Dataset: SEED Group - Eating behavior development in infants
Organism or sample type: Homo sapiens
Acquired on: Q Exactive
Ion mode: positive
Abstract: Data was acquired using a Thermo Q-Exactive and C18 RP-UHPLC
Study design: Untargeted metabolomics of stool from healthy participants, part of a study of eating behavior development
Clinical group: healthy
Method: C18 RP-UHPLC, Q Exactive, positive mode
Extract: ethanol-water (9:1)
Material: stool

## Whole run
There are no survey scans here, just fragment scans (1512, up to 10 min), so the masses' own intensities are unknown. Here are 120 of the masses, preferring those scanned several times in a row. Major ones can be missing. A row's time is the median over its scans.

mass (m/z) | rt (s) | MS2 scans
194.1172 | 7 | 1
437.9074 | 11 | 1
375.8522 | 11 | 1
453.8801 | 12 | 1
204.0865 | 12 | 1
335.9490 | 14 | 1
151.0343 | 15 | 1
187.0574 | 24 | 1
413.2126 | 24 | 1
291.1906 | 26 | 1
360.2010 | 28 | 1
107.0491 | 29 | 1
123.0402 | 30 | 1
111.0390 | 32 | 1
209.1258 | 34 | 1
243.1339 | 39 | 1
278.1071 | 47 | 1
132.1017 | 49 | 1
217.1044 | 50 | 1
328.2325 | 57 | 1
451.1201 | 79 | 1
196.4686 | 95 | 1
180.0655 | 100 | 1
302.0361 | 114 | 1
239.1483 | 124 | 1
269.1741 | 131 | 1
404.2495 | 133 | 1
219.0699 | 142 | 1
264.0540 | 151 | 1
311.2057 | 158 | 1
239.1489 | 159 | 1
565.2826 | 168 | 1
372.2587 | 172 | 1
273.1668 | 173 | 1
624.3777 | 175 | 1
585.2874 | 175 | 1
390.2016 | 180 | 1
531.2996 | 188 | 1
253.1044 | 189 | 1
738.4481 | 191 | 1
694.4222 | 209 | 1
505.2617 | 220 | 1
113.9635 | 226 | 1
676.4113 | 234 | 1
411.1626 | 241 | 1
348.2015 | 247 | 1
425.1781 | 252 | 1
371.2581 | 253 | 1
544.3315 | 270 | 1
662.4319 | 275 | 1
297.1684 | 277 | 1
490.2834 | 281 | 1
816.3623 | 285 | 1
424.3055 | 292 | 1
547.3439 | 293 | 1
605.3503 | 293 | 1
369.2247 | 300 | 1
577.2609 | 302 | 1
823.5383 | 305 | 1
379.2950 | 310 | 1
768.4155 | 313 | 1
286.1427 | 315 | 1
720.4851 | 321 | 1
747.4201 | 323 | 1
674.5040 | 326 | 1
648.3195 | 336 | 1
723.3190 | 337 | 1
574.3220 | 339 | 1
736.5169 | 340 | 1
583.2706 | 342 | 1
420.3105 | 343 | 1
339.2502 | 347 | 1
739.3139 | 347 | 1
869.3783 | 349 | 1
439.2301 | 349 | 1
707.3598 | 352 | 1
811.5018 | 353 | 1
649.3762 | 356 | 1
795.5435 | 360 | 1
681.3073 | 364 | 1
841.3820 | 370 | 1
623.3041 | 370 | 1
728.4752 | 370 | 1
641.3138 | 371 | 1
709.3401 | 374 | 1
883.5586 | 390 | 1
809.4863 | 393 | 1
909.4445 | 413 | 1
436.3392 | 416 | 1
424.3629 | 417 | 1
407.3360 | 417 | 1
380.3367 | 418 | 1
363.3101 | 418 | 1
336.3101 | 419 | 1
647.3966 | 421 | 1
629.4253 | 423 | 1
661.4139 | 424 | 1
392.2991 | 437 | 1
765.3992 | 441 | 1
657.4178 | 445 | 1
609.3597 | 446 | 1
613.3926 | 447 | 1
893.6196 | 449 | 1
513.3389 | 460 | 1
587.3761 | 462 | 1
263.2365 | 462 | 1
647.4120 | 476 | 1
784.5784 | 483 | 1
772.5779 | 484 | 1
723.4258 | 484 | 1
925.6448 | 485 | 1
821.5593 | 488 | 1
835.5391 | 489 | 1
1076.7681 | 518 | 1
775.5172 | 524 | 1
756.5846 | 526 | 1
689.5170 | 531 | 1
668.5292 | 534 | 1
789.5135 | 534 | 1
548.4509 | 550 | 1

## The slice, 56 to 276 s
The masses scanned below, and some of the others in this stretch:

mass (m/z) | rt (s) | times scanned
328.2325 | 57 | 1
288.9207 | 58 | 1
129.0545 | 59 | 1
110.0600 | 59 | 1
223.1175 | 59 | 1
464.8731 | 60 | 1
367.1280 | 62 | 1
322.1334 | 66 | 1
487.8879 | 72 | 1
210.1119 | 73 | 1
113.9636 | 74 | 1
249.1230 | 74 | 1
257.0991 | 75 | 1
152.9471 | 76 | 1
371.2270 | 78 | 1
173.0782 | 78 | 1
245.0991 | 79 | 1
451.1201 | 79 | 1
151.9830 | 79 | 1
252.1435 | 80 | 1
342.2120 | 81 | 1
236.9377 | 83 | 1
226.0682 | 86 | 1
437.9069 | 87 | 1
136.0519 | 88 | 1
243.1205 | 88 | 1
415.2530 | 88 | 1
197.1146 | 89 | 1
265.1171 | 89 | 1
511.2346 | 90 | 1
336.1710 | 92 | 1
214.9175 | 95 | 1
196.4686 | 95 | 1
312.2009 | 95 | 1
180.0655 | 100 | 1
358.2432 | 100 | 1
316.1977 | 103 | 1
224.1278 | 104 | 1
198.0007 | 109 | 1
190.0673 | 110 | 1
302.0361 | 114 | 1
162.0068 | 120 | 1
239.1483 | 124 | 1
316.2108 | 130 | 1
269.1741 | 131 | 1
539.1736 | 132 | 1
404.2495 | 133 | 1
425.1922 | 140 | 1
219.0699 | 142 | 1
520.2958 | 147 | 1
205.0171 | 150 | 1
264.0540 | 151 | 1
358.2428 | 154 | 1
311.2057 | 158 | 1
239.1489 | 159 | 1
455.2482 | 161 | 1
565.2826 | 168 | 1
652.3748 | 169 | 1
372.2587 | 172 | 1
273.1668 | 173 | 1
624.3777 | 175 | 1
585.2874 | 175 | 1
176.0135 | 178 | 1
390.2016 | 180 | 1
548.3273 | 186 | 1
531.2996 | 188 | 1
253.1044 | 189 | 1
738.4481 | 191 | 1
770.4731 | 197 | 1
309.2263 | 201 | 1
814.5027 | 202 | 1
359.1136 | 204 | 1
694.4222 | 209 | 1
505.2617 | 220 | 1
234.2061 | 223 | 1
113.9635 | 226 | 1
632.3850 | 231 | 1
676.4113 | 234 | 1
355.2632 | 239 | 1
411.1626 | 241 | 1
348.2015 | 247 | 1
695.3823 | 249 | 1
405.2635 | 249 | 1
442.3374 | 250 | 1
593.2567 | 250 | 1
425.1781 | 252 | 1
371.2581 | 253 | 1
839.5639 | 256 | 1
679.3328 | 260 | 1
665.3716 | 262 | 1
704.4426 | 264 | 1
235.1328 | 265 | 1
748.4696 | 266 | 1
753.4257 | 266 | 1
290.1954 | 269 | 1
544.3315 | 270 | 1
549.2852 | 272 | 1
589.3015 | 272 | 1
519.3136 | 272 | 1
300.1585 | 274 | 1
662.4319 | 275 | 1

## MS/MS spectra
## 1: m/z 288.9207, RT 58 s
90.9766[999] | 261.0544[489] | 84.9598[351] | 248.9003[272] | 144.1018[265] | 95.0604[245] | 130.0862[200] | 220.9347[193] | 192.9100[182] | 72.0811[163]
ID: Likely inorganic or metal-containing ion. This scan alone may not settle the call.

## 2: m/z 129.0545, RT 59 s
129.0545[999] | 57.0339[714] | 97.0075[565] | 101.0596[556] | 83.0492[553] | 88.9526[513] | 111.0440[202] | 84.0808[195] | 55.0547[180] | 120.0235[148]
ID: Neutral losses: H2O to 111.0440, CO to 101.0596, CH2O2 to 83.0492, C2H2O3 to 55.0547. Fragments with one fitting formula: 111.0440 C6H7O2+, 101.0596 C5H9O2+, 83.0492 C5H7O+, 57.0339 C3H5O+, 55.0547 C4H7+.

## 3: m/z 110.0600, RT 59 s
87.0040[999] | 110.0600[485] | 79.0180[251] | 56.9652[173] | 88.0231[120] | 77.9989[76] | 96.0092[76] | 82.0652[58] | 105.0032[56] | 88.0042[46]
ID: Ion formula probably C6H8NO+. This scan alone may not settle the call. Much of the strong signal is not assigned to this ion.

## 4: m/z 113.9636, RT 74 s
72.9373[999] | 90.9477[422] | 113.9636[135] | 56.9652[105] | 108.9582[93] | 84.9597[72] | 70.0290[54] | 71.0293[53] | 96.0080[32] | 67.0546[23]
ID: Likely iron adduct ion: FeC2H4NO+.

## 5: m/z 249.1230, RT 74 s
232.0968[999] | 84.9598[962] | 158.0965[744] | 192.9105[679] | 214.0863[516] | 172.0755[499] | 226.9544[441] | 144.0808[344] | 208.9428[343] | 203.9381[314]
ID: Ion formula probably C13H17N2O3+. Much of the strong signal is not assigned to this ion.

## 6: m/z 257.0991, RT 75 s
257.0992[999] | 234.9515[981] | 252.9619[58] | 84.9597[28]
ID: Ion formula probably C10H18NaO6+. Another ion of the same compound would help confirm this.

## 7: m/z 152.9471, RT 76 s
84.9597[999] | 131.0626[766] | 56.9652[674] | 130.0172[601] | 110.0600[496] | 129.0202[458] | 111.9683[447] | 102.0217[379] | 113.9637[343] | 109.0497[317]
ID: Unknown.

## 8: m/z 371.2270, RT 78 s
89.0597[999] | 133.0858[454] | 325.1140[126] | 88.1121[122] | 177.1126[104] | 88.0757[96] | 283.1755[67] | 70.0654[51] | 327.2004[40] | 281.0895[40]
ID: Likely Octaethylene glycol, OCCOCCOCCOCCOCCOCCOCCOCCO (C16H34O9, [M+H]+).
Assigned peaks:
  89.0597 C4H9O2+ (piece *CCOCCO)
  177.1126 C8H17O4+ (piece *CCOCCOCCOCCO)
  283.1755 C12H27O7+ (piece *OCCOCCOCCOCCOCCOCCO)
  327.2004 C14H31O8+ (loss of C2H4O)
Chance of each structure for C16H34O9 [M+H]+:
  Octaethylene glycol, OCCOCCOCCOCCOCCOCCOCCOCCO, p=0.82
  not listed, p=0.18

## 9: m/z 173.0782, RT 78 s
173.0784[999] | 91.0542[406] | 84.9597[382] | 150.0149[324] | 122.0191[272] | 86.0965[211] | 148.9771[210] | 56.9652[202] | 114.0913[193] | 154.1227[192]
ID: Unknown.

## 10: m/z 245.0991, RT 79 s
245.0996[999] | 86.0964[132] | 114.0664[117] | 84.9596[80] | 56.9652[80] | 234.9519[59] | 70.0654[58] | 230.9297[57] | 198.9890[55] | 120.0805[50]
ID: Fragments with one fitting formula: 120.0805 C8H10N+, 86.0964 C5H12N+. Commonly read as 120.0805 (phenylalanine immonium), 86.0964 (leucine or isoleucine immonium), though other structures fit.

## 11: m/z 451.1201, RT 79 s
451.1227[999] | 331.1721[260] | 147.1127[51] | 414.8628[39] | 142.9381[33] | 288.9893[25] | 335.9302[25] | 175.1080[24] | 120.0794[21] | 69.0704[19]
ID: Fragments with one fitting formula: 147.1127 C6H15N2O2+, 69.0704 C5H9+.

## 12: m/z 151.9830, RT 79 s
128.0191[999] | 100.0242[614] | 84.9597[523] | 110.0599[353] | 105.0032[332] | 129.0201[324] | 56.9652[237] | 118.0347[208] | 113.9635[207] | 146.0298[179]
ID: No annotation.

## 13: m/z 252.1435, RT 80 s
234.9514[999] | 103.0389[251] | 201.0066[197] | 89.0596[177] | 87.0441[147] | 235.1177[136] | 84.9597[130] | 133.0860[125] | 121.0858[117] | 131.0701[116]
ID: Ion C10H22NO6+, likely [M+NH4]+ of C10H18O6; structure open. Much of the strong signal is not assigned to this ion.

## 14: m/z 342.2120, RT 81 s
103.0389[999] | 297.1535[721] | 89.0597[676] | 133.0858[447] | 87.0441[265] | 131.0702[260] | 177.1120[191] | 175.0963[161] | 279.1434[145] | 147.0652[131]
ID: Tentatively CCOC(=O)COCCOCCOCCOCCOCCO or a related isomer (C14H28O8, [M+NH4]+).
Assigned peaks:
  87.0441 C4H7O2+
  89.0597 C4H9O2+
  103.0389 C4H7O3+
  131.0702 C6H11O3+
  147.0652 C6H11O4+
  175.0963 C8H15O4+
  177.1120 C8H17O4+
  279.1434 C12H23O7+
  297.1535 C12H25O8+ (loss of C2H7N)
Chance of each structure for C14H28O8 [M+NH4]+:
  CCOC(=O)COCCOCCOCCOCCOCCO, p=0.42
  not listed, p=0.58

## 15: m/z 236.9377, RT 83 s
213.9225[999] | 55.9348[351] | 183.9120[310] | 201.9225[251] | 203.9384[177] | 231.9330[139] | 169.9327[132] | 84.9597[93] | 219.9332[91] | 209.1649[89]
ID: Likely inorganic or metal-containing ion.

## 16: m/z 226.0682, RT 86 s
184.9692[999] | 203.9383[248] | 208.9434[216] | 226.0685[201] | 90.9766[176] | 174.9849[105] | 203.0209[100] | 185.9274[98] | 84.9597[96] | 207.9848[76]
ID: Ion formula C8H13NNaO5+; adduct and structure open. Another ion of the same compound would help confirm this. Much of the strong signal is not assigned to this ion.

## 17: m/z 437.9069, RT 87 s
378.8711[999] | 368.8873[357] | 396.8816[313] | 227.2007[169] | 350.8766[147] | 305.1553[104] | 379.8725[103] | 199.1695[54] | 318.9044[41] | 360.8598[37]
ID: Likely inorganic or metal-containing ion.

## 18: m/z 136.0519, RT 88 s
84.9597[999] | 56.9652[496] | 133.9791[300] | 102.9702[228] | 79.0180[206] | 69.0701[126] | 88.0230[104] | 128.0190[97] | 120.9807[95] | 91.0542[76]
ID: Fragments with one fitting formula: 91.0542 C7H7+, 79.0180 C5H3O+, 69.0701 C5H9+.

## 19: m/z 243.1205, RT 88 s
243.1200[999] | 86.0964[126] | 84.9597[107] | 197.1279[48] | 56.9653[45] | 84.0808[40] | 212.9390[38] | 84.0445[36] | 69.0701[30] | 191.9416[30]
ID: Fragments with one fitting formula: 86.0964 C5H12N+, 84.0808 C5H10N+, 84.0445 C4H6NO+, 69.0701 C5H9+. Commonly read as 86.0964 (leucine or isoleucine immonium), 84.0808 (lysine or pipecolate immonium), 84.0445 (glutamate or glutamine fragment), though other structures fit.

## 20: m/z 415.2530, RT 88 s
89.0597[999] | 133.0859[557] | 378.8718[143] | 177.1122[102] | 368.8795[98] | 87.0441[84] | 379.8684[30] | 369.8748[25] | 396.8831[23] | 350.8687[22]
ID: [M+H]+ of C18H38O10; probably Nonaethylene glycol, OCCOCCOCCOCCOCCOCCOCCOCCOCCO or a near isomer.
Assigned peaks:
  87.0441 C4H7O2+
  89.0597 C4H9O2+
  177.1122 C8H17O4+
Chance of each structure for C18H38O10 [M+H]+:
  Nonaethylene glycol, OCCOCCOCCOCCOCCOCCOCCOCCOCCO, p=0.42
  not listed, p=0.58

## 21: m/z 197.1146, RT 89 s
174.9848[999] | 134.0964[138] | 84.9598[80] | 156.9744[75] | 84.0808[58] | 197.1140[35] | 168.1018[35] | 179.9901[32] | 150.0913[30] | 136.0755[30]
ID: No annotation.

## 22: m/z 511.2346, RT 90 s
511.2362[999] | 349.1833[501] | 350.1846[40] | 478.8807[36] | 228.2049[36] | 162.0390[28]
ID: Ion formula probably C20H40NaO13+. Another ion of the same compound would help confirm this.
Assigned peaks:
  349.1833 C14H30NaO8+
  511.2362 C20H40NaO13+ precursor

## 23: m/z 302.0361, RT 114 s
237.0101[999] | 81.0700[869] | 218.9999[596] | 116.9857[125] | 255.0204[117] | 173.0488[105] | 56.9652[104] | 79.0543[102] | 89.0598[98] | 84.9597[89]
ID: Fragments with one fitting formula: 89.0598 C4H9O2+, 81.0700 C6H9+, 79.0543 C6H7+.

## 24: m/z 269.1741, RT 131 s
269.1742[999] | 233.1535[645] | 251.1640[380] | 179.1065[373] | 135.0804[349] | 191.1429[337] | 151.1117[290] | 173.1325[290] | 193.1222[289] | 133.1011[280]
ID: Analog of Verrucarol (CC1=CC2OC3CC(O)C(C)(C2(CO)CC1)C31CO1); mass difference +2.0157, +H2. Formula C15H24O4, [M+H]+. The formula is firmer than the structure.
Assigned peaks:
  135.0804 C9H11O+
  173.1325 C13H17+
  191.1429 C13H19O+ (loss of C2H6O3)
  233.1535 C15H21O2+ (loss of 2 H2O)
  251.1640 C15H23O3+ (loss of H2O)
  269.1742 C15H25O4+ precursor

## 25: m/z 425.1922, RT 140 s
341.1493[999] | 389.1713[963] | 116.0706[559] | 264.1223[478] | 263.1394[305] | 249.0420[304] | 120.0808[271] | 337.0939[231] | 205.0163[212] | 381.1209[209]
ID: Ion C20H29N2O8+, likely [M+H]+ of C20H28N2O8; structure open.
Assigned peaks:
  116.0706 C5H10NO2+
  120.0808 C8H10N+
  263.1394 C14H19N2O3+
  264.1223 C14H18NO4+
  341.1493 C19H21N2O4+
  389.1713 C20H25N2O6+ (loss of 2 H2O)
Chance of each structure for C20H28N2O8 [M+H]+:
  O=C(CNC(Cc1ccccc1)C(=O)N1CCCC1C(=O)O)C(O)C(O)C(O)CO (in silico), p=0.13
  O=C(O)C1CCCN1C(=O)C(Cc1ccccc1)NCC1(O)OC(CO)C(O)C1O (in silico), p=0.04
  not listed, p=0.83

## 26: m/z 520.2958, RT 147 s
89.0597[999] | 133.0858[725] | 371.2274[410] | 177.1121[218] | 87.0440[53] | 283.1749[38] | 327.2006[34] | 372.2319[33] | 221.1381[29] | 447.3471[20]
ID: Ion C21H46NO13+, likely [M+NH4]+ of C21H42O13; structure open.
Assigned peaks:
  87.0440 C4H7O2+
  89.0597 C4H9O2+
  177.1121 C8H17O4+
  371.2274 C16H35O9+
Chance of each structure for C21H42O13 [M+NH4]+:
  OCCOCCOCCOCCOCCOCCOCCOCCOC1OCC(O)C(O)C1O (in silico), p=0.10
  OCCOCCOCCOCCOCCOCCOCCOCCOC1OC(CO)C(O)C1O (in silico), p=0.05
  not listed, p=0.85

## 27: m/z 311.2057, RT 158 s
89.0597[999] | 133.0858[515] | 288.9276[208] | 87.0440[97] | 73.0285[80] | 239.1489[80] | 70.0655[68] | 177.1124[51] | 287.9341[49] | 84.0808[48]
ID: Ion formula C14H31O7+; adduct and structure open. Another ion of the same compound would help confirm this.
Assigned peaks:
  73.0285 C3H5O2+
  87.0440 C4H7O2+
  89.0597 C4H9O2+
  177.1124 C8H17O4+
  239.1489 C10H23O6+ (loss of C4H8O)

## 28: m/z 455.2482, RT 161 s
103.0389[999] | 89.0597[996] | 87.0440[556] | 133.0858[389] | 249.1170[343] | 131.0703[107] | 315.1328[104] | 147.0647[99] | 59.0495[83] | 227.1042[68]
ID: Ion formula C20H39O11+; adduct and structure open.
Assigned peaks:
  59.0495 C3H7O+
  87.0440 C4H7O2+
  89.0597 C4H9O2+
  103.0389 C4H7O3+
  131.0703 C6H11O3+
  147.0647 C6H11O4+
Chance of each structure for C20H38O11 [M+H]+:
  O=C1COCCOCCOCCOCCOCCOCCOCCOCCOCCO1 (in silico), p=0.13
  COC(=O)CCOCCOCCOCCOCCOCCOCCOCCC(=O)OC, p=0.09
  not listed, p=0.78

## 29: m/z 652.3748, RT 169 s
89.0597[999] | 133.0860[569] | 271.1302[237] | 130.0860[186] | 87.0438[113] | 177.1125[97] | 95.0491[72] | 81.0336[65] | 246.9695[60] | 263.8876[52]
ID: Ion C27H58NO16+, likely [M+NH4]+ of C27H54O16; structure open.
Assigned peaks:
  81.0336 C5H5O+
  87.0438 C4H7O2+
  89.0597 C4H9O2+
  95.0491 C6H7O+
  177.1125 C8H17O4+
Chance of each structure for C27H54O16 [M+NH4]+:
  OCCOCCOCCOCCOCCOCCOCCOCCOCCOCCOCCOC1OCC(O)C(O)C1O (in silico), p=0.13
  OCCOCCOCCOCCOCCOCCOCCOCCOCCOCCOCCOC1OC(CO)C(O)C1O (in silico), p=0.03
  COC(=O)C(O)C(O)COCCOCCOCCOCCOCCOCCOCCOCCOCCOCCOCCO (in silico), p=0.03
  not listed, p=0.81

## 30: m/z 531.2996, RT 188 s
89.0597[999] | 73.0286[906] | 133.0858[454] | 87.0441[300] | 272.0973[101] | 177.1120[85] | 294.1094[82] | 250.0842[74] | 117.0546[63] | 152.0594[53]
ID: Ion C23H47O13+, likely [M+H]+ of C23H46O13; structure open.
Assigned peaks:
  73.0286 C3H5O2+
  87.0441 C4H7O2+
  89.0597 C4H9O2+
  117.0546 C5H9O3+
  177.1120 C8H17O4+
Chance of each structure for C23H46O13 [M+H]+:
  O=C(O)CCOCCOCCOCCOCCOCCOCCOCCOCCOCCOCCO, p=0.07
  COC(=O)COCCOCCOCCOCCOCCOCCOCCOCCOCCOCCO, p=0.05
  not listed, p=0.88

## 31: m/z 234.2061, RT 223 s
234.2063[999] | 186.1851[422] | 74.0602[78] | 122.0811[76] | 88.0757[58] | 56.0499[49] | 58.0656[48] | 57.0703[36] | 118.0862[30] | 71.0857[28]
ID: Ion formula C12H28NO3+; adduct and structure open. Class: Organonitrogen compounds.
Assigned peaks:
  56.0499 C3H6N+
  57.0703 C4H9+
  58.0656 C3H8N+
  71.0857 C5H11+
  74.0602 C3H8NO+
  88.0757 C4H10NO+
  118.0862 C5H12NO2+
  122.0811 C4H12NO3+
  186.1851 C11H24NO+ (loss of CH4O2)
  234.2063 C12H28NO3+ precursor

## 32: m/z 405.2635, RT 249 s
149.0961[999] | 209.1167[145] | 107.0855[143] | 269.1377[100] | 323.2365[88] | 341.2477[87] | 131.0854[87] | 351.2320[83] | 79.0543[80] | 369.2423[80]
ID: Ion C24H37O5+, likely [M+H]+ of C24H36O5; structure open.
Assigned peaks:
  79.0543 C6H7+
  107.0855 C8H11+
  131.0854 C10H11+
  149.0961 C10H13O+
  209.1167 C12H17O3+
  269.1377 C14H21O5+
  323.2365 C23H31O+
  341.2477 C23H33O2+ (loss of CH2O2 + H2O)
  351.2320 C24H31O2+ (loss of 3 H2O)
  369.2423 C24H33O3+ (loss of 2 H2O)

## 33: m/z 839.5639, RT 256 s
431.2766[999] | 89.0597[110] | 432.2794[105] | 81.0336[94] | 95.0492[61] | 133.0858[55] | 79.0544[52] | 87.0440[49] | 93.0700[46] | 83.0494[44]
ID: Ion formula C48H80NaO10+; adduct and structure open.
Assigned peaks:
  79.0544 C6H7+
  81.0336 C5H5O+
  83.0494 C5H7O+
  87.0440 C4H7O2+
  93.0700 C7H9+
  95.0492 C6H7O+
  431.2766 C24H40NaO5+

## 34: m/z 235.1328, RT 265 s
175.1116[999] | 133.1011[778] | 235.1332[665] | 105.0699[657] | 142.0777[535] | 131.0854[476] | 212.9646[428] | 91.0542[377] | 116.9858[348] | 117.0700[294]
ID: Ion formula C14H19O3+; adduct and structure open.
Assigned peaks:
  91.0542 C7H7+
  105.0699 C8H9+
  117.0700 C9H9+
  131.0854 C10H11+
  142.0777 C11H10+•
  175.1116 C12H15O+ (loss of C2H4O2)
  235.1332 C14H19O3+ precursor

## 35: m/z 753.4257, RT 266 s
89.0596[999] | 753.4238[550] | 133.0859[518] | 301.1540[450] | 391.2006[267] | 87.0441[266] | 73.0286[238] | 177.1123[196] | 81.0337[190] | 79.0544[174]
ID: Ion C34H66NaO16+, likely [M+Na]+ of C34H66O16; structure open. Another ion of the same compound would help confirm this.
Assigned peaks:
  73.0286 C3H5O2+
  79.0544 C6H7+
  81.0337 C5H5O+
  87.0441 C4H7O2+
  89.0596 C4H9O2+
  177.1123 C8H17O4+
  753.4238 C34H66NaO16+ precursor

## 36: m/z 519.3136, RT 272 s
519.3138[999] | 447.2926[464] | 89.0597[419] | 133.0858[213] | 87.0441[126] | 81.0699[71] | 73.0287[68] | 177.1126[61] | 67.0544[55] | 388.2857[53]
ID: Ion C24H48NaO10+, likely [M+Na]+ of C24H48O10; structure open.
Assigned peaks:
  67.0544 C5H7+
  73.0287 C3H5O2+
  81.0699 C6H9+
  87.0441 C4H7O2+
  89.0597 C4H9O2+
  177.1126 C8H17O4+
  519.3138 C24H48NaO10+ precursor
Chance of each structure for C24H48O10 [M+Na]+:
  CCCCCCCOCCOCCOCCOCCOCCOCCOCCOCCC(=O)O, p=0.28
  CCCCCCCCCCCC(=O)OCC(O)COCC(O)COCC(O)COCC(O)CO, p=0.05
  CCCCCCC(OCC(O)CO)C(O)C(O)C(CCCCCCCC(=O)O)OCC(O)CO, p=0.04
  not listed, p=0.63

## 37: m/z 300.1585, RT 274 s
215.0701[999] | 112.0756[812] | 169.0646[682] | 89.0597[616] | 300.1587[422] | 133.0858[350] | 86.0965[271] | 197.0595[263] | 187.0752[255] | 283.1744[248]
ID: Ion C18H22NO3+, likely [M+H]+ of C18H21NO3; structure open.
Assigned peaks:
  86.0965 C5H12N+
  112.0756 C6H10NO+
  169.0646 C12H9O+
  187.0752 C12H11O2+
  197.0595 C13H9O2+
  215.0701 C13H11O3+ (loss of C5H11N)
  300.1587 C18H22NO3+ precursor
Chance of each structure for C18H21NO3 [M+H]+:
  O=C(C=CC=CC=Cc1ccc(O)c(O)c1)N1CCCCC1, p=0.49
  not listed, p=0.51

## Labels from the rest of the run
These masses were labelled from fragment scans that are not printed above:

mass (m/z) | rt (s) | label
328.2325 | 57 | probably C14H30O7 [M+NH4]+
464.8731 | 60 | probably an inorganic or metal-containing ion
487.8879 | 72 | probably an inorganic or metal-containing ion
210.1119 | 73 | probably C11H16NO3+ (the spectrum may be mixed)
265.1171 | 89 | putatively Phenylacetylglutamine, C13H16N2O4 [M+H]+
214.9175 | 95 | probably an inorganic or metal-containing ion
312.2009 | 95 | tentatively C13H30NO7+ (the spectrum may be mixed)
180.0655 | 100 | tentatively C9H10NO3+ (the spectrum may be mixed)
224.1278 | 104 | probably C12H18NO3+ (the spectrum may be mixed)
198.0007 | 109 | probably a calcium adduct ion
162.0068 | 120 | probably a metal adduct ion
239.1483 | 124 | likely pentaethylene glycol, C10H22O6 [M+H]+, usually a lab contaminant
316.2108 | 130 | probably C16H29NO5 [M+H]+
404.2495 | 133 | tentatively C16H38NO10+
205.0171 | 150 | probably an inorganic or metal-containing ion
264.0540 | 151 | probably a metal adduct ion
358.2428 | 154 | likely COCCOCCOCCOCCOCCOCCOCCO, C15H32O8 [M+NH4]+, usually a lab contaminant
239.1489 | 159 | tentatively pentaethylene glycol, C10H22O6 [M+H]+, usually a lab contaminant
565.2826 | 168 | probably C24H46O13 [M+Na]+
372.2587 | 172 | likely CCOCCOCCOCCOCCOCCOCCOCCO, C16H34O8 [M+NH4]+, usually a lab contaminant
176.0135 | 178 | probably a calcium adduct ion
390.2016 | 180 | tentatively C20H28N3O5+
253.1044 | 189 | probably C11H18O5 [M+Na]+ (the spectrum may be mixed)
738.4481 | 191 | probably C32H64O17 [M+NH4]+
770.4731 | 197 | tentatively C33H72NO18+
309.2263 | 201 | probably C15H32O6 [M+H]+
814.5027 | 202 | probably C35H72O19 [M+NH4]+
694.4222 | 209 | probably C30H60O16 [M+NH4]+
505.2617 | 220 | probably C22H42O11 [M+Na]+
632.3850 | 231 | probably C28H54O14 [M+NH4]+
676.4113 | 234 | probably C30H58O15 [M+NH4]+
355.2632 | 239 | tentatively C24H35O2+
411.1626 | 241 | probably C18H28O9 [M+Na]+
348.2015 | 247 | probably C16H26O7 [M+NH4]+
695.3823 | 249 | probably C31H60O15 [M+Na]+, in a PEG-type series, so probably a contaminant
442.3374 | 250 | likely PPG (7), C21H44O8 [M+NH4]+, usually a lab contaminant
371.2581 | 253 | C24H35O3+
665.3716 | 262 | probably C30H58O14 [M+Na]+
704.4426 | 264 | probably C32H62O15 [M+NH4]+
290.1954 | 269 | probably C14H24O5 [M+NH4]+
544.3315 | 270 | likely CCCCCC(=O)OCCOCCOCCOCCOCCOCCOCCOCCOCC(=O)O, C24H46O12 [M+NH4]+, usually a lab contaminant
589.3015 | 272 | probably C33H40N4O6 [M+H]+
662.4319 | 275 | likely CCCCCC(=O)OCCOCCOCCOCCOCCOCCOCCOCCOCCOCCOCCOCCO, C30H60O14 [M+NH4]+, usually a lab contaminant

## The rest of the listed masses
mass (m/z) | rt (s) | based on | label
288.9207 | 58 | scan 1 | probably an inorganic or metal-containing ion
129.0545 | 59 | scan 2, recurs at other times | not assigned (perhaps background, or a peak's tail)
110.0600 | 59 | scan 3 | tentatively C6H8NO+ (the spectrum may be mixed)
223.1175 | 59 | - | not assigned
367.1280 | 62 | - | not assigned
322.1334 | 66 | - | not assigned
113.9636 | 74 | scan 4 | probably an iron adduct ion
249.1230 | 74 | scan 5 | tentatively C13H17N2O3+ (the spectrum may be mixed)
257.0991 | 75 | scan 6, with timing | probably [M+Na]+ of the molecule that gives 252.1435 (C10H18O6)
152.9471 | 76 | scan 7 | not assigned
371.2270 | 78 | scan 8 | likely Octaethylene glycol, C16H34O9 [M+H]+, usually a lab contaminant
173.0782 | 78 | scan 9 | not assigned
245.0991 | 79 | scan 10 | not assigned
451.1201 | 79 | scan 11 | not assigned
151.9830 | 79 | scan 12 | not assigned
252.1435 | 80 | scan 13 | probably C10H18O6 [M+NH4]+ (the spectrum may be mixed)
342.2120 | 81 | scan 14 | tentatively CCOC(=O)COCCOCCOCCOCCOCCO or an isomer, C14H28O8 [M+NH4]+, usually a lab contaminant
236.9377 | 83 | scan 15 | probably an inorganic or metal-containing ion
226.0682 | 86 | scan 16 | probably C8H13NNaO5+ (the spectrum may be mixed)
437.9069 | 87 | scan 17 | probably an inorganic or metal-containing ion
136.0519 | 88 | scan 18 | not assigned
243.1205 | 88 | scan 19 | not assigned
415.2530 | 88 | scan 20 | likely Nonaethylene glycol or an isomer, C18H38O10 [M+H]+, usually a lab contaminant
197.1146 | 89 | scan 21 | not assigned
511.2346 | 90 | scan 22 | tentatively C20H40NaO13+
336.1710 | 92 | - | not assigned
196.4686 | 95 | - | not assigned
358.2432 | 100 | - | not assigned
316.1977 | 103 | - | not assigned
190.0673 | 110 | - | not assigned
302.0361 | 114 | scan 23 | not assigned
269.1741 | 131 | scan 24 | probably C15H24O4 [M+H]+
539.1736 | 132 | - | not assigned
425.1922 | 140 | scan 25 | probably C20H28N2O8 [M+H]+
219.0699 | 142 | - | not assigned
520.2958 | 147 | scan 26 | probably C21H42O13 [M+NH4]+
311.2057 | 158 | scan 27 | probably C14H31O7+
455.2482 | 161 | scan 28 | C20H39O11+
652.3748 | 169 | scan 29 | probably C27H54O16 [M+NH4]+
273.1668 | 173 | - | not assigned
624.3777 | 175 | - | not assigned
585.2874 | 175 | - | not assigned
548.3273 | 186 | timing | probably [M+NH4]+ of the molecule that gives 531.2996 (C23H46O13)
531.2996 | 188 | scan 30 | probably C23H46O13 [M+H]+
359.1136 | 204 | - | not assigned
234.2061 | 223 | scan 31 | C12H28NO3+
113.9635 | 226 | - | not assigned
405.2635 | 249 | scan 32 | probably C24H36O5 [M+H]+
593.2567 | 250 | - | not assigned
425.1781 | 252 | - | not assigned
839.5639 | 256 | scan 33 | C48H80NaO10+
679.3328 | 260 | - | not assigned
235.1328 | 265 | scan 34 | C14H19O3+
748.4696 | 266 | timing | probably [M+NH4]+ of the molecule that gives 753.4257 (C34H66O16)
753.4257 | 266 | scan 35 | probably C34H66O16 [M+Na]+
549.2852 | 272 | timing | probably [M+Na]+ of the molecule that gives 544.3315 (likely CCCCCC(=O)OCCOCCOCCOCCOCCOCCOCCOCCOCC(=O)O), usually a lab contaminant
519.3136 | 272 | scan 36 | probably C24H48O10 [M+Na]+
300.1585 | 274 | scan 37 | probably C18H21NO3 [M+H]+

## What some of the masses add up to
- At 80 s, 2 masses probably come from one molecule, C10H18O6: 252.1435 [M+NH4]+ and 257.0991 [M+Na]+.
- At 188 s, 2 masses probably come from one molecule, C23H46O13: 531.2996 [M+H]+ and 548.3273 [M+NH4]+.
- At 266 s, 2 masses probably come from one molecule, C34H66O16: 753.4257 [M+Na]+ and 748.4696 [M+NH4]+.
- At 270 s, 2 masses probably come from one molecule, likely CCCCCC(=O)OCCOCCOCCOCCOCCOCCOCCOCCOCC(=O)O (C24H46O12), usually a lab contaminant: 544.3315 [M+NH4]+ and 549.2852 [M+Na]+.